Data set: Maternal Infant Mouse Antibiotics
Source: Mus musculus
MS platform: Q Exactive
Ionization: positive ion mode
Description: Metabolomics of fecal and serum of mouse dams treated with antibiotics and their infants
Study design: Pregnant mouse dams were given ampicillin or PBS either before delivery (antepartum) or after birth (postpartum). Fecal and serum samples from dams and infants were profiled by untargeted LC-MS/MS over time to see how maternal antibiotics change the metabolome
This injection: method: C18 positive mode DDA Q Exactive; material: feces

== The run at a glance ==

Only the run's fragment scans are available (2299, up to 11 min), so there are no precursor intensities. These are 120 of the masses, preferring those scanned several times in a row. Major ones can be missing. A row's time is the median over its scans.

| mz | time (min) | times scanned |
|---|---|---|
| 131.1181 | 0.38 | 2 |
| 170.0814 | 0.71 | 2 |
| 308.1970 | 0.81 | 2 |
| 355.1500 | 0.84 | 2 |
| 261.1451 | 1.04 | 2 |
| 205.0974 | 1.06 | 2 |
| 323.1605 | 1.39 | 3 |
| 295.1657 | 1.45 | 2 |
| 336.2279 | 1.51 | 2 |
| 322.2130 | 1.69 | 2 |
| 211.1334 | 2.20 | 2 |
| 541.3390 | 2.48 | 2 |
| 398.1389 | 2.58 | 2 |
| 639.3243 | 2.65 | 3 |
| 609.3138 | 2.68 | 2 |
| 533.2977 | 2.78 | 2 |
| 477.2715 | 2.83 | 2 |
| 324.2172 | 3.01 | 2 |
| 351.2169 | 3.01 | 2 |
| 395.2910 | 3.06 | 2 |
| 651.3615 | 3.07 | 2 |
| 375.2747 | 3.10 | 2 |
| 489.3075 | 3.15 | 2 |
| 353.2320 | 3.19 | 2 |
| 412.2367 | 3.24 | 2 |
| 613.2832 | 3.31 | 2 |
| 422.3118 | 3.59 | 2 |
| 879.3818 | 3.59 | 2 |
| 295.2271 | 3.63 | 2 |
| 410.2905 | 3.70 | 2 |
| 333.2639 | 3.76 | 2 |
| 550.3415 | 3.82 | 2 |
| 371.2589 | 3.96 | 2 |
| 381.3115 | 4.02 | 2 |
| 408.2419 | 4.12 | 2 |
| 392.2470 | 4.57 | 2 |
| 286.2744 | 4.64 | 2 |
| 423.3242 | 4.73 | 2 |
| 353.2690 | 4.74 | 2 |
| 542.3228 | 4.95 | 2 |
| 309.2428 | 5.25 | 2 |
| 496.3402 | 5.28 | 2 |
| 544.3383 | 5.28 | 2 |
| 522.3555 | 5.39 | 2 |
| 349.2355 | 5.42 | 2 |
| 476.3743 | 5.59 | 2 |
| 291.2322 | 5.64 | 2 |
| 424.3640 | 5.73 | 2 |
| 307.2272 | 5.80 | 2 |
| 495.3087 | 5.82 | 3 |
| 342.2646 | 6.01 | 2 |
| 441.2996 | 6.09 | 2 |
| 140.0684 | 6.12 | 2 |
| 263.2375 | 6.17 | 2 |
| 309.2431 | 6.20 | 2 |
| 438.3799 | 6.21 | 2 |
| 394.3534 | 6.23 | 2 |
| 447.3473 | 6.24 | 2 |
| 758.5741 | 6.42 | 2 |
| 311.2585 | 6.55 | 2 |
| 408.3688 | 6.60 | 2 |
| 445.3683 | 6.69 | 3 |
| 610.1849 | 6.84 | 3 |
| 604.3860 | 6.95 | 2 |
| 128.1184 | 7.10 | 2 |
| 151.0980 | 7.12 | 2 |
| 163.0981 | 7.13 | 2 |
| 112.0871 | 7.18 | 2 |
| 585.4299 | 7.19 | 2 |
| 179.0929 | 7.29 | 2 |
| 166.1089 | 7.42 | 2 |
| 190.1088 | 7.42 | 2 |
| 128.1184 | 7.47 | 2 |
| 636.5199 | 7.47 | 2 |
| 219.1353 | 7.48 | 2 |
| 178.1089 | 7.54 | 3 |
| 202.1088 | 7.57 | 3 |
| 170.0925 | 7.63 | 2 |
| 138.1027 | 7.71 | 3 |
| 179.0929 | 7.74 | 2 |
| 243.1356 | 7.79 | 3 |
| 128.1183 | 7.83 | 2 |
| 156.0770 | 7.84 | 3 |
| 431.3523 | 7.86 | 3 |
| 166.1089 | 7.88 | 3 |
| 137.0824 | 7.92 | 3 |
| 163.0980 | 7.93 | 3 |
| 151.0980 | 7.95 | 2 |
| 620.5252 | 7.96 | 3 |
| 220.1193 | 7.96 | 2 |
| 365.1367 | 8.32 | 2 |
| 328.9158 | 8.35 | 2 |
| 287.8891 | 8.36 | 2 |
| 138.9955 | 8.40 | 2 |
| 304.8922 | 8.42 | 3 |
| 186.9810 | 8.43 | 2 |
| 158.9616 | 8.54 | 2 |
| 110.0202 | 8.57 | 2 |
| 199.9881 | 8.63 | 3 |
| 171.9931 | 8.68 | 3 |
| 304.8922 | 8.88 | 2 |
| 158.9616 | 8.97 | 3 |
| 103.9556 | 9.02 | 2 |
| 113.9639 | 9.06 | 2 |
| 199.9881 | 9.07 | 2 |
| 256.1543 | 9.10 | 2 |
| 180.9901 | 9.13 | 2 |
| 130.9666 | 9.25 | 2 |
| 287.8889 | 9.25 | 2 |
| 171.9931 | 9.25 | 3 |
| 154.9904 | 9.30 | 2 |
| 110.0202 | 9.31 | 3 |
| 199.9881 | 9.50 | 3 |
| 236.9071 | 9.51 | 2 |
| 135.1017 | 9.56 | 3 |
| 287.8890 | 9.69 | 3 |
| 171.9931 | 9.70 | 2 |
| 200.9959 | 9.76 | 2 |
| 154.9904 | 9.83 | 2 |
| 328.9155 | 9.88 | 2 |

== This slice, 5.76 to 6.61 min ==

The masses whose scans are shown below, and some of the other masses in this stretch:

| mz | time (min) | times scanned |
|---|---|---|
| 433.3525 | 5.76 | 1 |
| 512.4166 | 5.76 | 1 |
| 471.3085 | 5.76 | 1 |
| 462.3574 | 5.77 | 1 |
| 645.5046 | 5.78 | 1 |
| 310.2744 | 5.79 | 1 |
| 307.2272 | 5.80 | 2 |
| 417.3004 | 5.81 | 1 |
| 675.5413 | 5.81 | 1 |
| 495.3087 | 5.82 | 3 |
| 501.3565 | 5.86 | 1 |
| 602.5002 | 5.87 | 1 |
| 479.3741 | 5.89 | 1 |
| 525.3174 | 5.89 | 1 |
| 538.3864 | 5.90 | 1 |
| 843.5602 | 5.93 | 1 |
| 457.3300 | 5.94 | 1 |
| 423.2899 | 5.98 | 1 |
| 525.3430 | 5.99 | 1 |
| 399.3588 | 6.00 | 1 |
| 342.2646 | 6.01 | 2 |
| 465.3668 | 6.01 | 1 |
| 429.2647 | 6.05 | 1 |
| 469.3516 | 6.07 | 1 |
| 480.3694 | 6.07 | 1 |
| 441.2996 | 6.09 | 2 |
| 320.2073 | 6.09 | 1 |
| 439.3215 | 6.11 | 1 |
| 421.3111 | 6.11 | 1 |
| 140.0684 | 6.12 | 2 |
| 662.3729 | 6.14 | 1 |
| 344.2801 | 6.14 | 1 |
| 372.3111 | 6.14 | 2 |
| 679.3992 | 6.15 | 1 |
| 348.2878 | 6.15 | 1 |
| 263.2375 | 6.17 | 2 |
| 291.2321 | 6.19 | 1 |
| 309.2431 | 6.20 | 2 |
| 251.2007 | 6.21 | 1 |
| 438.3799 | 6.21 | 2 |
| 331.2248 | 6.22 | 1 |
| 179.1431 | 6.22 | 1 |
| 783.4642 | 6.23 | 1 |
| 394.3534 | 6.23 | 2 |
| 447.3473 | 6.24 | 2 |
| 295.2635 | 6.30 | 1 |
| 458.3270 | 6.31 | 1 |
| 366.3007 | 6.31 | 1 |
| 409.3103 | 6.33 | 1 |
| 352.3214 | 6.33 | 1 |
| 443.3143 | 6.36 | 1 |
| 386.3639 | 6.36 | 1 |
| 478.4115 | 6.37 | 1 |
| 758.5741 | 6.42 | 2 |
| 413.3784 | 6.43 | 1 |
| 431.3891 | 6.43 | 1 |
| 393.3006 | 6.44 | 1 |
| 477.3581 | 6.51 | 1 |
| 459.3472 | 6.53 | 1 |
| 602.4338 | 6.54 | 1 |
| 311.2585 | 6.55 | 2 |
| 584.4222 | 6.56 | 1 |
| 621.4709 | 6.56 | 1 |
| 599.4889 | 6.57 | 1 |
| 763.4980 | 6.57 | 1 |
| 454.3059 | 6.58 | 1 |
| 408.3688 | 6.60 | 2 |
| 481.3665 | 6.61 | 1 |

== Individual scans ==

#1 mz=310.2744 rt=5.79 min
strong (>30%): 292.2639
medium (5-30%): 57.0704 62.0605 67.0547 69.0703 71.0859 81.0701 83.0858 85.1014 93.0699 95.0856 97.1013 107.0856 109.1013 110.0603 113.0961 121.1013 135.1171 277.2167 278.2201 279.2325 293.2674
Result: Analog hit: rosiptor | C=C1CCC2C(CN)C(C3(C)CCC(O)CC3CO)CCC12C | [M+H]+ | delta -12.0000 | -C. So [M+H]+ of C19H35NO2. The link is tentative.
Peaks:
57.0704 C4H9+
67.0547 C5H7+
69.0703 C5H9+
71.0859 C5H11+
81.0701 C6H9+
83.0858 C6H11+
85.1014 C6H13+
93.0699 C7H9+
95.0856 C7H11+
97.1013 C7H13+
107.0856 C8H11+
109.1013 C8H13+
113.0961 C7H13O+ loss of C12H23NO
135.1171 C10H15+ loss of C9H21NO2
292.2639 C19H34NO+ loss of H2O

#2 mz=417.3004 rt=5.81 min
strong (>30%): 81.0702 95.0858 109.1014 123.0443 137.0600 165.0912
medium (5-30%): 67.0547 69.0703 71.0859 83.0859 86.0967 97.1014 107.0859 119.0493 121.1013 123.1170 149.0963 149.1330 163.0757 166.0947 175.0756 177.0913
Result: Precursor ion composition C26H41O4+; no structure assigned.
Peaks:
67.0547 C5H7+
69.0703 C5H9+
71.0859 C5H11+
81.0702 C6H9+
83.0859 C6H11+
95.0858 C7H11+
97.1014 C7H13+
107.0859 C8H11+
109.1014 C8H13+
119.0493 C8H7O+
123.0443 C7H7O2+
123.1170 C9H15+
137.0600 C8H9O2+
149.0963 C10H13O+
149.1330 C11H17+
163.0757 C10H11O2+
165.0912 C10H13O2+
175.0756 C11H11O2+
177.0913 C11H13O2+

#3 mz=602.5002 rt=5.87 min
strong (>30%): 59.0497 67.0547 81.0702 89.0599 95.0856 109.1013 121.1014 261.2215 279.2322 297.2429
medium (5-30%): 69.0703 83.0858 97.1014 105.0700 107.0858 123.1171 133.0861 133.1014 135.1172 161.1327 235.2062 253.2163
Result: Ion formula C34H68NO7+; adduct and structure open.
Peaks:
59.0497 C3H7O+
67.0547 C5H7+
69.0703 C5H9+
81.0702 C6H9+
83.0858 C6H11+
95.0856 C7H11+
97.1014 C7H13+
105.0700 C8H9+
107.0858 C8H11+
109.1013 C8H13+
123.1171 C9H15+
133.1014 C10H13+
135.1172 C10H15+
161.1327 C12H17+
235.2062 C16H27O+
253.2163 C16H29O2+
261.2215 C18H29O+
279.2322 C18H31O2+
297.2429 C18H33O3+

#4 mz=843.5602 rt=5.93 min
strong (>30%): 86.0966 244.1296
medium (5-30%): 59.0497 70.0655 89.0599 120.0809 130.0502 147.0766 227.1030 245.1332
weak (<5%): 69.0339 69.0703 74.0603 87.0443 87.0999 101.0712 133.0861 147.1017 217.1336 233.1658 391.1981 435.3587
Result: Ion formula probably C45H75N6O9+.
Peaks:
59.0497 C3H7O+
69.0339 C4H5O+
70.0655 C4H8N+
86.0966 C5H12N+
120.0809 C8H10N+
130.0502 C5H8NO3+
147.0766 C5H11N2O3+
227.1030 C10H15N2O4+
244.1296 C10H18N3O4+

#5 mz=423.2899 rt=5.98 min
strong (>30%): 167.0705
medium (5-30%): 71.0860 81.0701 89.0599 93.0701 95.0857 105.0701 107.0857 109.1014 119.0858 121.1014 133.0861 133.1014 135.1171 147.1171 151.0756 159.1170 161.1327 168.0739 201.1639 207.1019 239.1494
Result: Ion formula C28H39O3+; adduct and structure open.
Peaks:
71.0860 C5H11+
81.0701 C6H9+
93.0701 C7H9+
95.0857 C7H11+
105.0701 C8H9+
107.0857 C8H11+
109.1014 C8H13+
119.0858 C9H11+
133.1014 C10H13+
135.1171 C10H15+
147.1171 C11H15+
151.0756 C9H11O2+
159.1170 C12H15+
161.1327 C12H17+
167.0705 C9H11O3+
201.1639 C15H21+
207.1019 C12H15O3+

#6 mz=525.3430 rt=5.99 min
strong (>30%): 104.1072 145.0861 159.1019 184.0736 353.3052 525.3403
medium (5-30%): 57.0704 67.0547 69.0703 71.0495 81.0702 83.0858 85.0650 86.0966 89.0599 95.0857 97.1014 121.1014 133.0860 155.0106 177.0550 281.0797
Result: Low-mass fragments fit 159.1019 C8H15O3+, 145.0861 C7H13O3+, 133.0860 C6H13O3+, 104.1072 C5H14NO+, 97.1014 C7H13+, 95.0857 C7H11+, 89.0599 C4H9O2+, 86.0966 C5H12N+, 85.0650 C5H9O+, 83.0858 C6H11+, 81.0702 C6H9+, 71.0495 C4H7O+, 69.0703 C5H9+, 67.0547 C5H7+, 57.0704 C4H9+. Commonly read as 104.1072 (choline), 89.0599 (polyethylene glycol unit), though other structures fit.

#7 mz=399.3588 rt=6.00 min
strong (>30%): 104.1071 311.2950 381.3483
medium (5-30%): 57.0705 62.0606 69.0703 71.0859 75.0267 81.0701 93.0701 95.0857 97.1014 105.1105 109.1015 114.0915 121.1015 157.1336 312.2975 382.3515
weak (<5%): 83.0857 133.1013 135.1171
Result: Ion C23H47N2O3+, likely [M+H]+ of C23H46N2O3; structure open. Class: Carboxylic acids and derivatives.
Peaks:
57.0705 C4H9+
62.0606 C2H8NO+
69.0703 C5H9+
71.0859 C5H11+
81.0701 C6H9+
83.0857 C6H11+
93.0701 C7H9+
95.0857 C7H11+
97.1014 C7H13+
104.1071 C5H14NO+
109.1015 C8H13+
114.0915 C6H12NO+
133.1013 C10H13+
135.1171 C10H15+
157.1336 C8H17N2O+
311.2950 C20H39O2+ loss of C3H8N2O
381.3483 C23H45N2O2+ loss of H2O

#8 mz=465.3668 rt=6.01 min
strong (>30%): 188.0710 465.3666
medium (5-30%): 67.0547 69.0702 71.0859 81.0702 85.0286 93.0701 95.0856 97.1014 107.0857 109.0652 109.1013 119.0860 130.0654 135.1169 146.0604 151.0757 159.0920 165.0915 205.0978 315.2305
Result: Low-mass fragments fit 165.0915 C10H13O2+, 159.0920 C10H11N2+, 151.0757 C9H11O2+, 135.1169 C10H15+, 130.0654 C9H8N+, 119.0860 C9H11+, 109.1013 C8H13+, 109.0652 C7H9O+, 107.0857 C8H11+, 97.1014 C7H13+, 95.0856 C7H11+, 93.0701 C7H9+, 85.0286 C4H5O2+, 81.0702 C6H9+, 71.0859 C5H11+, 69.0702 C5H9+, 67.0547 C5H7+. Commonly read as 159.0920 (tryptophan immonium), though other structures fit.

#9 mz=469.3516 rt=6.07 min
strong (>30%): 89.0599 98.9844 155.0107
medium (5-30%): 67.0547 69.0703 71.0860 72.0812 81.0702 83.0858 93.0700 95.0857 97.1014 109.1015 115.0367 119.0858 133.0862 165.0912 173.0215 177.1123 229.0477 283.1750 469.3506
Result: Low-mass fragments fit 133.0862 C6H13O3+, 119.0858 C9H11+, 109.1015 C8H13+, 97.1014 C7H13+, 95.0857 C7H11+, 93.0700 C7H9+, 89.0599 C4H9O2+, 83.0858 C6H11+, 81.0702 C6H9+, 72.0812 C4H10N+, 71.0860 C5H11+, 69.0703 C5H9+, 67.0547 C5H7+. Commonly read as 133.0862 (polyethylene glycol unit), 89.0599 (polyethylene glycol unit), though other structures fit.

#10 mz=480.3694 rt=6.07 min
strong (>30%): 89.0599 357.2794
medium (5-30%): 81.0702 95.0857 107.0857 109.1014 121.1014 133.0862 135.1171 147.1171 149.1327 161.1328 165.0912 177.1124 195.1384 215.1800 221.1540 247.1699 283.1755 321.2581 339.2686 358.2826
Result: Level 3: related to the [M+NH4]+ ion of ChenoDeoxyCholic acid, CC(CCC(=O)O)C1CCC2C3C(O)CC4CC(O)CCC4(C)C3CCC12C, with +C4H6O (+70.0419 Da). That gives C28H46O5 ([M+NH4]+). The link is tentative.
Peaks:
81.0702 C6H9+
95.0857 C7H11+
107.0857 C8H11+
109.1014 C8H13+
135.1171 C10H15+
147.1171 C11H15+
149.1327 C11H17+
161.1328 C12H17+
195.1384 C12H19O2+
215.1800 C16H23+
221.1540 C14H21O2+
247.1699 C16H23O2+

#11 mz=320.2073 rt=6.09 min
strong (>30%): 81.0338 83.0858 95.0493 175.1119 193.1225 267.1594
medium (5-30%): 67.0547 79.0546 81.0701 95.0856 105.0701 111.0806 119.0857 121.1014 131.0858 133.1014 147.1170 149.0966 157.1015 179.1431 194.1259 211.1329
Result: Ion C15H30NO6+, likely [M+NH4]+ of C15H26O6; structure open.
Peaks:
67.0547 C5H7+
79.0546 C6H7+
81.0338 C5H5O+
81.0701 C6H9+
83.0858 C6H11+
95.0493 C6H7O+
95.0856 C7H11+
105.0701 C8H9+
111.0806 C7H11O+
119.0857 C9H11+
131.0858 C10H11+
133.1014 C10H13+
147.1170 C11H15+
149.0966 C10H13O+
157.1015 C12H13+
175.1119 C12H15O+
179.1431 C12H19O+
193.1225 C12H17O2+
211.1329 C12H19O3+
267.1594 C15H23O4+ loss of 2 H2O + NH3

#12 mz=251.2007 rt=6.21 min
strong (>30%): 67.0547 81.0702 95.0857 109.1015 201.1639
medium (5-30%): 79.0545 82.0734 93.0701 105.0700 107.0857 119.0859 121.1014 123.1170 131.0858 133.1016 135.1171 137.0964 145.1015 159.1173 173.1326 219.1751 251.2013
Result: Ion formula C16H27O2+; adduct and structure open. Class: Fatty Acyls.
Peaks:
67.0547 C5H7+ loss of C11H20O2
79.0545 C6H7+ loss of C10H20O2
81.0702 C6H9+ loss of C10H18O2
93.0701 C7H9+ loss of C9H18O2
95.0857 C7H11+ loss of C9H16O2
105.0700 C8H9+ loss of C8H18O2
107.0857 C8H11+ loss of C8H16O2
109.1015 C8H13+ loss of C8H14O2
119.0859 C9H11+ loss of C7H16O2
123.1170 C9H15+ loss of C7H12O2
131.0858 C10H11+
133.1016 C10H13+ loss of C6H14O2
135.1171 C10H15+ loss of C6H12O2
137.0964 C9H13O+ loss of C7H14O
173.1326 C13H17+
201.1639 C15H21+
219.1751 C15H23O+ loss of CH4O
251.2013 C16H27O2+ precursor

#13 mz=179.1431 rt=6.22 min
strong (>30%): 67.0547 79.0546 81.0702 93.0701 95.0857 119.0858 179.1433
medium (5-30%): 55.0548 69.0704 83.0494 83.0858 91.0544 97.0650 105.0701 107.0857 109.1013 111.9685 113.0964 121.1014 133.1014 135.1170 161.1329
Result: Ion formula C12H19O+; adduct and structure open.
Peaks:
55.0548 C4H7+ loss of C8H12O
67.0547 C5H7+ loss of C7H12O
69.0704 C5H9+ loss of C7H10O
79.0546 C6H7+ loss of C6H12O
81.0702 C6H9+ loss of C6H10O
83.0494 C5H7O+ loss of C7H12
83.0858 C6H11+ loss of C6H8O
91.0544 C7H7+ loss of C5H12O
93.0701 C7H9+ loss of C5H10O
95.0857 C7H11+ loss of C5H8O
97.0650 C6H9O+ loss of C6H10
105.0701 C8H9+ loss of C4H10O
107.0857 C8H11+ loss of C4H8O
109.1013 C8H13+ loss of C4H6O
113.0964 C7H13O+ loss of C5H6
119.0858 C9H11+ loss of C3H8O
133.1014 C10H13+ loss of C2H6O
135.1170 C10H15+ loss of C2H4O
161.1329 C12H17+ loss of H2O
179.1433 C12H19O+ precursor

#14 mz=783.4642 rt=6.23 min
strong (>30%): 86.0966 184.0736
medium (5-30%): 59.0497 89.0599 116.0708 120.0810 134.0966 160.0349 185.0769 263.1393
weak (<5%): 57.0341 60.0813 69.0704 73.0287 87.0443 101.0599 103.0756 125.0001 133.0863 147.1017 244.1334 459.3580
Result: Low-mass fragments fit 134.0966 C9H12N+, 120.0810 C8H10N+, 116.0708 C5H10NO2+, 89.0599 C4H9O2+, 86.0966 C5H12N+, 59.0497 C3H7O+. Commonly read as 89.0599 (polyethylene glycol unit), though other structures fit.

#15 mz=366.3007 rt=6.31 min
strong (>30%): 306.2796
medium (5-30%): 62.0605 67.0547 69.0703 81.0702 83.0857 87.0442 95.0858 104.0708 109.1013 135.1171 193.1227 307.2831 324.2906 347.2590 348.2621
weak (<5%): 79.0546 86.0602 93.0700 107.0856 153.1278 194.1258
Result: Ion formula C22H40NO3+; adduct and structure open.
Peaks:
62.0605 C2H8NO+
67.0547 C5H7+
69.0703 C5H9+
79.0546 C6H7+
81.0702 C6H9+
83.0857 C6H11+
86.0602 C4H8NO+
87.0442 C4H7O2+
93.0700 C7H9+
95.0858 C7H11+
104.0708 C4H10NO2+
107.0856 C8H11+
109.1013 C8H13+
135.1171 C10H15+
153.1278 C10H17O+
193.1227 C12H17O2+ loss of C10H23NO
306.2796 C20H36NO+ loss of C2H4O2
324.2906 C20H38NO2+ loss of C2H2O

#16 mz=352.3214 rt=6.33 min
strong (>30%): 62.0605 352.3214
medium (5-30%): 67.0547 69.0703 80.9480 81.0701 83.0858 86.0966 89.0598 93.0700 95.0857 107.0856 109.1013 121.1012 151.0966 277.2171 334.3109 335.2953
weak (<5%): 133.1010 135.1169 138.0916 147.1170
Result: [M+H]+ of NAE 20:2, C22H41NO2 (rule-based lipid annotation).
Peaks:
62.0605 C2H8NO+
67.0547 C5H7+
69.0703 C5H9+
81.0701 C6H9+
83.0858 C6H11+
93.0700 C7H9+
95.0857 C7H11+
107.0856 C8H11+
109.1013 C8H13+
133.1010 C10H13+
135.1169 C10H15+
138.0916 C8H12NO+
147.1170 C11H15+
334.3109 C22H40NO+ loss of H2O
335.2953 C22H39O2+ loss of NH3
352.3214 C22H42NO2+ precursor

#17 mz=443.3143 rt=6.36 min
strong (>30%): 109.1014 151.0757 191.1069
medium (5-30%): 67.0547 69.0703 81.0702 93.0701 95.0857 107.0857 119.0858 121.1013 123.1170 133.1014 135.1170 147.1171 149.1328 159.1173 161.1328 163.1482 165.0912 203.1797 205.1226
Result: Level 3: related to the [M+H-2H2O]+ ion of Obeticholic acid, CCC1C(O)C2C3CCC(C(C)CCC(=O)O)C3(C)CCC2C2(C)CCC(O)CC12, with +C2H2O2 (+58.0055 Da). Ion formula C28H43O4+. The formula is firmer than the structure.
Peaks:
67.0547 C5H7+
81.0702 C6H9+
93.0701 C7H9+
95.0857 C7H11+
107.0857 C8H11+
109.1014 C8H13+
119.0858 C9H11+
123.1170 C9H15+
133.1014 C10H13+
135.1170 C10H15+
147.1171 C11H15+
149.1328 C11H17+
151.0757 C9H11O2+
159.1173 C12H15+
161.1328 C12H17+
163.1482 C12H19+
165.0912 C10H13O2+
191.1069 C12H15O2+
203.1797 C15H23+
205.1226 C13H17O2+

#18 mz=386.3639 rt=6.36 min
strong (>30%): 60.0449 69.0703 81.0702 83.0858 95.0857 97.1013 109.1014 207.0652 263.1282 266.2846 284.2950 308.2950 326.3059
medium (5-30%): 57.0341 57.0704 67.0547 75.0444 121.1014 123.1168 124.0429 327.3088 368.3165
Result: Ion formula probably C23H48NO3+.
Peaks:
57.0341 C3H5O+
57.0704 C4H9+
60.0449 C2H6NO+
67.0547 C5H7+
69.0703 C5H9+
75.0444 C3H7O2+
81.0702 C6H9+
83.0858 C6H11+
95.0857 C7H11+
97.1013 C7H13+
109.1014 C8H13+
123.1168 C9H15+
266.2846 C18H36N+ loss of C5H12O3
284.2950 C18H38NO+ loss of C5H10O2
308.2950 C20H38NO+
326.3059 C20H40NO2+ loss of C3H8O

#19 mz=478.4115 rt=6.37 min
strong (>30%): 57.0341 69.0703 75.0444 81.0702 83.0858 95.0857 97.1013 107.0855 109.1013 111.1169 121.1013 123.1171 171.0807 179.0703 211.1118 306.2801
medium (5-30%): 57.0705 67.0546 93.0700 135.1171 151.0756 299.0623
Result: Ion formula probably C26H56NO6+. This ion alone may not settle the call.
Peaks:
57.0341 C3H5O+
57.0705 C4H9+
67.0546 C5H7+
69.0703 C5H9+
75.0444 C3H7O2+
81.0702 C6H9+
83.0858 C6H11+
93.0700 C7H9+
95.0857 C7H11+
97.1013 C7H13+
107.0855 C8H11+
109.1013 C8H13+
111.1169 C8H15+
123.1171 C9H15+
135.1171 C10H15+
151.0756 C9H11O2+

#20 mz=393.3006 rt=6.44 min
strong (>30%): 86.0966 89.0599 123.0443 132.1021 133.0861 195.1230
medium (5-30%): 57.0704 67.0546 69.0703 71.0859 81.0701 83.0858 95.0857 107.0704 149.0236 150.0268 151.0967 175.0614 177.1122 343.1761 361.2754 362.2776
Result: Mass differences fit CH4O to 361.2754. Low-mass fragments fit 151.0967 C6H15O4+, 133.0861 C6H13O3+, 132.1021 C6H14NO2+, 123.0443 C7H7O2+, 107.0704 C4H11O3+, 95.0857 C7H11+, 89.0599 C4H9O2+, 86.0966 C5H12N+, 83.0858 C6H11+, 81.0701 C6H9+, 71.0859 C5H11+, 69.0703 C5H9+, 67.0546 C5H7+, 57.0704 C4H9+. Commonly read as 133.0861 (polyethylene glycol unit), 89.0599 (polyethylene glycol unit), 86.0966 (leucine or isoleucine immonium), though other structures fit.

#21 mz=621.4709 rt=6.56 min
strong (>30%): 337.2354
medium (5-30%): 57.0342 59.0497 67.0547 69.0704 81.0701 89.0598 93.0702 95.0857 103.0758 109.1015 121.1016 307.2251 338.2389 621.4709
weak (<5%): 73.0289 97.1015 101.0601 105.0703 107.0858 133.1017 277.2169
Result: Ion formula probably C35H66NaO7+.
Peaks:
57.0342 C3H5O+
59.0497 C3H7O+
67.0547 C5H7+
69.0704 C5H9+
73.0289 C3H5O2+
81.0701 C6H9+
93.0702 C7H9+
95.0857 C7H11+
97.1015 C7H13+
101.0601 C5H9O2+
103.0758 C5H11O2+
105.0703 C8H9+
107.0858 C8H11+
109.1015 C8H13+
277.2169 C18H29O2+
307.2251 C17H32NaO3+
337.2354 C18H34NaO4+
621.4709 C35H66NaO7+ precursor

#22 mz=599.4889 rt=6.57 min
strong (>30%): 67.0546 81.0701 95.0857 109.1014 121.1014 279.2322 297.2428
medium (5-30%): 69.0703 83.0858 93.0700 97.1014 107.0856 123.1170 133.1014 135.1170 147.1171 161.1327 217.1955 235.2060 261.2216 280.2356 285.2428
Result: Ion formula probably C35H67O7+.
Peaks:
67.0546 C5H7+
69.0703 C5H9+
81.0701 C6H9+
83.0858 C6H11+
93.0700 C7H9+
95.0857 C7H11+
97.1014 C7H13+
107.0856 C8H11+
109.1014 C8H13+
123.1170 C9H15+
133.1014 C10H13+
135.1170 C10H15+
147.1171 C11H15+
161.1327 C12H17+
217.1955 C16H25+
235.2060 C16H27O+
261.2216 C18H29O+
279.2322 C18H31O2+
285.2428 C17H33O3+
297.2428 C18H33O3+

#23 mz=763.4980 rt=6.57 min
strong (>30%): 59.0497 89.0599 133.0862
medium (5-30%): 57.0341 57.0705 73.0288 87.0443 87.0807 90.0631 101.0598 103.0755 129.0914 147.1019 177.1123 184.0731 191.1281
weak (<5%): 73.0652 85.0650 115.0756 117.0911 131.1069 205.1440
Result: Ion C42H68N4NaO7+, likely [M+Na]+ of C42H68N4O7; structure open. This ion alone may not settle the call.
Peaks:
57.0341 C3H5O+
57.0705 C4H9+
59.0497 C3H7O+
73.0288 C3H5O2+
85.0650 C5H9O+
87.0443 C4H7O2+
87.0807 C5H11O+
101.0598 C5H9O2+
103.0755 C5H11O2+
115.0756 C6H11O2+
117.0911 C6H13O2+
129.0914 C7H13O2+
131.1069 C7H15O2+
147.1019 C7H15O3+
191.1281 C9H19O4+
205.1440 C10H21O4+

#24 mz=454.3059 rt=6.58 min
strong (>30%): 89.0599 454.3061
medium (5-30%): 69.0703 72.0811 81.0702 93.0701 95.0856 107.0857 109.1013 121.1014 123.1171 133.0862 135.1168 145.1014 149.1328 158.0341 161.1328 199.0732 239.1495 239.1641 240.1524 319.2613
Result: Low-mass fragments fit 161.1328 C12H17+, 149.1328 C11H17+, 145.1014 C11H13+, 135.1168 C10H15+, 133.0862 C6H13O3+, 123.1171 C9H15+, 109.1013 C8H13+, 107.0857 C8H11+, 95.0856 C7H11+, 93.0701 C7H9+, 89.0599 C4H9O2+, 81.0702 C6H9+, 72.0811 C4H10N+, 69.0703 C5H9+. Commonly read as 133.0862 (polyethylene glycol unit), 89.0599 (polyethylene glycol unit), though other structures fit.

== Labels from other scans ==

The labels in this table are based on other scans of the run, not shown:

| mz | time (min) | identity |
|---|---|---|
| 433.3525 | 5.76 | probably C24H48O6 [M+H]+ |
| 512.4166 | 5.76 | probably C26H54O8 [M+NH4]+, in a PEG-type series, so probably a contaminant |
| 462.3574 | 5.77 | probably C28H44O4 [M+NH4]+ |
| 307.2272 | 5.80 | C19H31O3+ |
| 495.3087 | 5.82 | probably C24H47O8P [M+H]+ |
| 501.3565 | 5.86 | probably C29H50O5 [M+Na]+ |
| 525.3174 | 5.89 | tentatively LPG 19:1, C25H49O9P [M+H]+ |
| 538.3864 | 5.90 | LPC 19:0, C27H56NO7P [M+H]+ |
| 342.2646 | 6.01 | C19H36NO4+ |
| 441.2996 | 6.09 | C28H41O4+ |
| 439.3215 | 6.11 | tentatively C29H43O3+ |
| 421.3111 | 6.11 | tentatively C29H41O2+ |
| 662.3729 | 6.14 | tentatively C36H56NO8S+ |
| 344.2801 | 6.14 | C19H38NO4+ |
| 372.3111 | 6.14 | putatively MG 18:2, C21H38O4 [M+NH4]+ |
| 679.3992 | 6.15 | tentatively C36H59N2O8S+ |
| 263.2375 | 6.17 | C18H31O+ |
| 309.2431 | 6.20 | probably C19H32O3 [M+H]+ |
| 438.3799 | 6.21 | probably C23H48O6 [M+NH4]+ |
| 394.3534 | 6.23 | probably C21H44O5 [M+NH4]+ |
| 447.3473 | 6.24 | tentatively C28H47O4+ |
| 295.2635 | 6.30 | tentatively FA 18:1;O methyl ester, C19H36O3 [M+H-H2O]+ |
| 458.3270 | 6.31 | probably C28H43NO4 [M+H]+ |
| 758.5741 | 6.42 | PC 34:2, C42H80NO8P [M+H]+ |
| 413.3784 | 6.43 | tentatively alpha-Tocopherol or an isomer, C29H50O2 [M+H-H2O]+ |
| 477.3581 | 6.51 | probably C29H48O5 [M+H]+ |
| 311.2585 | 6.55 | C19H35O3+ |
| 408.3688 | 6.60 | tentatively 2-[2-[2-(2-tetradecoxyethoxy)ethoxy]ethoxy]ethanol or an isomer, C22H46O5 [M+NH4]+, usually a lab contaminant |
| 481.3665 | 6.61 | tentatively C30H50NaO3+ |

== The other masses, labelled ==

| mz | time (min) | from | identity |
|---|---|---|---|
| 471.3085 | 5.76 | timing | probably [M+K]+ of the molecule that gives 433.3525 (C24H48O6) |
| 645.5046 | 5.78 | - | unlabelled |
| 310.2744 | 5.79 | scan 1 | probably C19H35NO2 [M+H]+ |
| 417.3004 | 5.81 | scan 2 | C26H41O4+ |
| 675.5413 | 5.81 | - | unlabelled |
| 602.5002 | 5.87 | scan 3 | C34H68NO7+ |
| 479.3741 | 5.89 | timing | probably [M+H]+ of the molecule that gives 501.3565 (C29H50O5) |
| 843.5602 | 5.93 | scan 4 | tentatively C45H75N6O9+ |
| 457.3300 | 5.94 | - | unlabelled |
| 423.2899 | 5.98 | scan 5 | C28H39O3+ |
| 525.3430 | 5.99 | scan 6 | unlabelled |
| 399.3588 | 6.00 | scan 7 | probably C23H46N2O3 [M+H]+ |
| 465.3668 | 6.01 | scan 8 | unlabelled |
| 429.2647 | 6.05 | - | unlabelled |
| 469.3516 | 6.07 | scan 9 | unlabelled |
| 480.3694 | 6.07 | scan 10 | probably C28H46O5 [M+NH4]+ |
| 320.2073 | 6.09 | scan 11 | probably C15H26O6 [M+NH4]+ |
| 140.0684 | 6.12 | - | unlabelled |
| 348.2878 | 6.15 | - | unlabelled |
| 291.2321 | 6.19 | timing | probably [M+H-H2O]+ of the molecule that gives 309.2431 (C19H32O3) |
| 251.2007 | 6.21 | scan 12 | C16H27O2+ |
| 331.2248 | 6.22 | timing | probably [M+Na]+ of the molecule that gives 309.2431 (C19H32O3) |
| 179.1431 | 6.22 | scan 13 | C12H19O+ |
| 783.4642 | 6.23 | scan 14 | unlabelled |
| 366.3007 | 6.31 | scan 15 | C22H40NO3+ |
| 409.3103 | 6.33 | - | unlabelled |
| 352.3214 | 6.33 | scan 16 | NAE 20:2, C22H41NO2 [M+H]+ |
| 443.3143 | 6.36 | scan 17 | C28H43O4+ |
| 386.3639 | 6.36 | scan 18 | tentatively C23H48NO3+ |
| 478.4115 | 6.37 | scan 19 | tentatively C26H56NO6+ |
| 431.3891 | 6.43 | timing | probably [M+H]+ of the molecule that gives 413.3784 (tentatively alpha-Tocopherol or an isomer) |
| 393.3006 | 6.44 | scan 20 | unlabelled |
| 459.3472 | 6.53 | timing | probably [M+H-H2O]+ of the molecule that gives 477.3581 (C29H48O5) |
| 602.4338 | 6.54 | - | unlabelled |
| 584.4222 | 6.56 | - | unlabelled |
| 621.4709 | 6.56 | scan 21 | tentatively C35H66NaO7+ |
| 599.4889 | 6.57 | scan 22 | tentatively C35H67O7+ |
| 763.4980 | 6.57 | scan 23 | probably C42H68N4O7 [M+Na]+ |
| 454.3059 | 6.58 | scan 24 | unlabelled |

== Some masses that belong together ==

- At 5.76 min, 2 masses probably come from one molecule, C24H48O6: 433.3525 [M+H]+ and 471.3085 [M+K]+.
- At 5.86 min, 2 masses probably come from one molecule, C29H50O5: 501.3565 [M+Na]+ and 479.3741 [M+H]+.
- At 6.20 min, 3 masses probably come from one molecule, C19H32O3: 309.2431 [M+H]+, 331.2248 [M+Na]+ and 291.2321 [M+H-H2O]+.
- At 6.43 min, 2 masses probably come from one molecule, tentatively alpha-Tocopherol or an isomer (C29H50O2): 413.3784 [M+H-H2O]+ and 431.3891 [M+H]+.
- At 6.51 min, 2 masses probably come from one molecule, C29H48O5: 477.3581 [M+H]+ and 459.3472 [M+H-H2O]+.